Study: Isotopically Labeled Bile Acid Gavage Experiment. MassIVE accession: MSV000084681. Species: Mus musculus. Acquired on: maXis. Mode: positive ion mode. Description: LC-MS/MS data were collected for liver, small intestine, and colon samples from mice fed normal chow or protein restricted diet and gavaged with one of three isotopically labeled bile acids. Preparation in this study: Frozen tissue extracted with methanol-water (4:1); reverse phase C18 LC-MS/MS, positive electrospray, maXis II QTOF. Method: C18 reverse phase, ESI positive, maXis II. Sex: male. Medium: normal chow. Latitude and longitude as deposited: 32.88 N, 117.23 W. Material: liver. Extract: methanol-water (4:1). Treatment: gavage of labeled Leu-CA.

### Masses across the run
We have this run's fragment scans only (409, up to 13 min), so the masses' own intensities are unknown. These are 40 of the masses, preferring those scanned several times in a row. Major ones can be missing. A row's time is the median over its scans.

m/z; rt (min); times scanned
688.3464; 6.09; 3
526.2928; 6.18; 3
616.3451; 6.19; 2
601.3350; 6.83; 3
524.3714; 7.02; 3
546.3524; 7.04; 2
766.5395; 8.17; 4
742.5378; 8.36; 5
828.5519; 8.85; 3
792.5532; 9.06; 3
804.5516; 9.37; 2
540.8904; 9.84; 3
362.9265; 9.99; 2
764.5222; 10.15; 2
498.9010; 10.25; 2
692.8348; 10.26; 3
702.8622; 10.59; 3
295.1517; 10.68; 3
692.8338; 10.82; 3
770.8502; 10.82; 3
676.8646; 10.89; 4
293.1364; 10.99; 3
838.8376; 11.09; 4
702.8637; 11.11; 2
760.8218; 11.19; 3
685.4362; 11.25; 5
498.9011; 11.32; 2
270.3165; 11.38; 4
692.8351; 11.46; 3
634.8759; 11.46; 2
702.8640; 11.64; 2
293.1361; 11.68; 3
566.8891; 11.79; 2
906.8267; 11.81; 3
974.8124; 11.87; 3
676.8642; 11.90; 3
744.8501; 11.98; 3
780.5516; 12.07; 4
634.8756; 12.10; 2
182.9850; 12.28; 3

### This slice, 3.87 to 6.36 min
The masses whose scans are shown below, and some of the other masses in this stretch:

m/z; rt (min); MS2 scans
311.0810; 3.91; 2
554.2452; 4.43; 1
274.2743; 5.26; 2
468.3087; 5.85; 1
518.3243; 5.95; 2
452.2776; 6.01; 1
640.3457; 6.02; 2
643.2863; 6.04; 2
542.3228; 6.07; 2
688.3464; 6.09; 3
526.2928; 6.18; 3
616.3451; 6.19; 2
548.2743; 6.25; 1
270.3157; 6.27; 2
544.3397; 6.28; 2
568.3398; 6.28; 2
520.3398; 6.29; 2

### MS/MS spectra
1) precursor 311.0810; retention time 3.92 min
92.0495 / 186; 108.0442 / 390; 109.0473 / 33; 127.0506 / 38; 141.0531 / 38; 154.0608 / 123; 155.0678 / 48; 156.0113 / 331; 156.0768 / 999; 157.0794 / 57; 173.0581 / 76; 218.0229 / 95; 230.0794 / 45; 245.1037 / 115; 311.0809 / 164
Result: Likely Sulfadimethoxine, COc1cc(NS(=O)(=O)c2ccc(N)cc2)nc(OC)n1 (C12H14N4O4S, [M+H]+). Likely class: Benzene and substituted derivatives.
Assigned peaks: 92.0495 C6H6N+; 108.0442 C6H6NO+; 154.0608 C6H8N3O2+; 156.0113 C6H6NO2S+; 156.0768 C6H10N3O2+; 218.0229 C6H8N3O4S+ (loss of C6H7N); 245.1037 C12H13N4O2+ (loss of H2O2S); 311.0809 C12H15N4O4S+ (precursor)
Chance of each structure for C12H14N4O4S [M+H]+: Sulfadimethoxine, COc1cc(NS(=O)(=O)c2ccc(N)cc2)nc(OC)n1, p=0.79; sulphamoprine, COc1cc(OC)nc(NS(=O)(=O)c2ccc(N)cc2)n1, p=0.09; Sulfadoxine, COc1ncnc(NS(=O)(=O)c2ccc(N)cc2)c1OC, p=0.05; other, p=0.07

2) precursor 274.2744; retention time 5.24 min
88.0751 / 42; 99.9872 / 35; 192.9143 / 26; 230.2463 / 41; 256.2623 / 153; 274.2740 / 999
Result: C16H36NO2+; most likely C16H35NO2 as [M+H]+. No structure assigned.
Assigned peaks: 88.0751 C4H10NO+; 256.2623 C16H34NO+ (loss of H2O); 274.2740 C16H36NO2+ (precursor)
Chance of each structure: Palmitic acid, CCCCCCCCCCCCCCCC(=O)O as [M+NH4]+, p=0.12; Lauryldiethanolamine, CCCCCCCCCCCCN(CCO)CCO as [M+H]+, p=0.08; other, p=0.80

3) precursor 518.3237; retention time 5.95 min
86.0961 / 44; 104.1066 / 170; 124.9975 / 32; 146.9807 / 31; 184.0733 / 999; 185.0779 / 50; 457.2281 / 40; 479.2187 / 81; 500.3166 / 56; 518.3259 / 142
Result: C26H49NO7P+; most likely C26H48NO7P as [M+H]+. No structure assigned. Likely class: Glycerophospholipids.
Assigned peaks: 86.0961 C5H12N+; 104.1066 C5H14NO+; 184.0733 C5H15NO4P+; 518.3259 C26H49NO7P+ (precursor)

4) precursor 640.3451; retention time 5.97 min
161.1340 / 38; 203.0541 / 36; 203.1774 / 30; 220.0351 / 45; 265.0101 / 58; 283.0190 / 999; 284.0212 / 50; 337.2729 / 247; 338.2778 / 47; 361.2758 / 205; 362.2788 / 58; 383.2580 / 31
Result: Ion formula probably C29H55NO12P+. This scan alone may not settle the call.

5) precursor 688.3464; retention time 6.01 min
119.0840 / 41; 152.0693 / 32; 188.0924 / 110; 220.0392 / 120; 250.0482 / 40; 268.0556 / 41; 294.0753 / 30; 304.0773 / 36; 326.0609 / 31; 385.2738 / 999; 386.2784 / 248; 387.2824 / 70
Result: Ion formula probably C33H55NO12P+.
Assigned peaks: 188.0924 C8H14NO4+; 385.2738 C25H37O3+
Chance of each structure for C33H54NO12P [M+H]+: CCC=CCC=CCC=CCC=CCC=CCC=CCCC(=O)OC(CO)COP(=O)(O)OCCNCC1(O)OCC(O)C(O)C1O, p=0.33; CCC=CCC=CCC=CCC=CCC=CCC=CCCC(=O)OCC(O)COP(=O)(O)OCCNCC1(O)OCC(O)C(O)C1O, p=0.14; other, p=0.53

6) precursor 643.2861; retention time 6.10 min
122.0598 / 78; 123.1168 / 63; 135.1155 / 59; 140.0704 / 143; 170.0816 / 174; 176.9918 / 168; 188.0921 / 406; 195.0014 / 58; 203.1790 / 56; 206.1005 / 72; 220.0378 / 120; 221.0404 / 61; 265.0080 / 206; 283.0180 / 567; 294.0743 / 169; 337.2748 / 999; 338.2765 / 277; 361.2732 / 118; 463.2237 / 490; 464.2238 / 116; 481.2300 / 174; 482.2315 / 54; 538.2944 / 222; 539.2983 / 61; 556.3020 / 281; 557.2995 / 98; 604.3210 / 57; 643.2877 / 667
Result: C29H49NaO12P+; most likely C29H49O12P as [M+Na]+. No structure assigned. Likely class: Glycerophospholipids.
Assigned peaks: 123.1168 C9H15+; 176.9918 C3H7NaO5P+; 203.1790 C15H23+; 265.0080 C6H11NaO8P+; 283.0180 C6H13NaO9P+; 294.0743 C14H14O7+•; 337.2748 C21H37O3+; 361.2732 C23H37O3+; 463.2237 C23H37NaO6P+; 643.2877 C29H49NaO12P+ (precursor)

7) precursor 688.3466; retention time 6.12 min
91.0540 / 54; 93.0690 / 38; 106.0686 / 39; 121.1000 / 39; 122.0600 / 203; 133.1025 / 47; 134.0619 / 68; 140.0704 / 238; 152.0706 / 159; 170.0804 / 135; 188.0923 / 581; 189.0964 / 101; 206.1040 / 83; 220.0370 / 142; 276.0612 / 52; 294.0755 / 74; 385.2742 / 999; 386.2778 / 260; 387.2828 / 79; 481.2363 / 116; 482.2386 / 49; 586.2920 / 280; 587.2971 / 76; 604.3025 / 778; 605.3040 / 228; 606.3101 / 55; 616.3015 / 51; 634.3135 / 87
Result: [M+H]+ of C33H54NO12P; a weak lead is CCC=CCC=CCC=CCC=CCC=CCC=CCCC(=O)OC(CO)COP(=O)(O)OCCNCC1(O)OCC(O)C(O)C1O or something close to it.
Assigned peaks: 91.0540 C7H7+; 122.0600 C7H8NO+; 140.0704 C7H10NO2+; 152.0706 C8H10NO2+; 170.0804 C8H12NO3+; 188.0923 C8H14NO4+; 220.0370 C7H11NO5P+; 294.0755 C17H12NO4+; 385.2742 C25H37O3+; 481.2363 C25H38O7P+; 586.2920 C32H45NO7P+; 604.3025 C32H47NO8P+; 616.3015 C33H47NO8P+; 634.3135 C33H49NO9P+ (loss of 3 H2O)
Chance of each structure for C33H54NO12P [M+H]+: CCC=CCC=CCC=CCC=CCC=CCC=CCCC(=O)OC(CO)COP(=O)(O)OCCNCC1(O)OCC(O)C(O)C1O, p=0.37; CCC=CCC=CCC=CCC=CCC=CCC=CCCC(=O)OCC(O)COP(=O)(O)OCCNCC1(O)OCC(O)C(O)C1O, p=0.33; other, p=0.30

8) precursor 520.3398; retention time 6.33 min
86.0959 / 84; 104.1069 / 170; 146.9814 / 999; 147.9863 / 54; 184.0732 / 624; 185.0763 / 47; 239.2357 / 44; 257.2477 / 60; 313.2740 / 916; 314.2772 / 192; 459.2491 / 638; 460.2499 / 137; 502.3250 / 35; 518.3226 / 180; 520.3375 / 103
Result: The ion is C26H51NO7P+.

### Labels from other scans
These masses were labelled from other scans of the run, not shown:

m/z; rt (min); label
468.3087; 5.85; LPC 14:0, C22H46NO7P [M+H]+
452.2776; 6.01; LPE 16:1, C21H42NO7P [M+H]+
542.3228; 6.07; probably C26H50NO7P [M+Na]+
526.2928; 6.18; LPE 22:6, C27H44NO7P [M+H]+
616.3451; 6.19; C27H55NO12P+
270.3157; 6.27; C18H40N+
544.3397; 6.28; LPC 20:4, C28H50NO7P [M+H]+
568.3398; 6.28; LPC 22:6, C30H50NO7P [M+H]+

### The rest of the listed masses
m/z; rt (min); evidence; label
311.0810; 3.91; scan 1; likely Sulfadimethoxine, C12H14N4O4S [M+H]+, often an added standard
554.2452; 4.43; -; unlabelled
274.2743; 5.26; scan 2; probably C16H35NO2 [M+H]+
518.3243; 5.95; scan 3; probably C26H48NO7P [M+H]+
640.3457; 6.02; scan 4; tentatively C29H55NO12P+
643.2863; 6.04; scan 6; probably C29H49O12P [M+Na]+
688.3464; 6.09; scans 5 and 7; tentatively CCC=CCC=CCC=CCC=CCC=CCC=CCCC(=O)OC(CO)COP(=O)(O)OCCNCC1(O)OCC(O)C(O)C1O or an isomer, C33H54NO12P [M+H]+
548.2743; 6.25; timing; probably [M+Na]+ of the molecule that gives 526.2928 (LPE 22:6)
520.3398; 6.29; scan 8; probably C26H51NO7P+

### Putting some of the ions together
- At 6.18 min, 2 masses probably come from one molecule, LPE 22:6 (C27H44NO7P): 526.2928 [M+H]+ and 548.2743 [M+Na]+.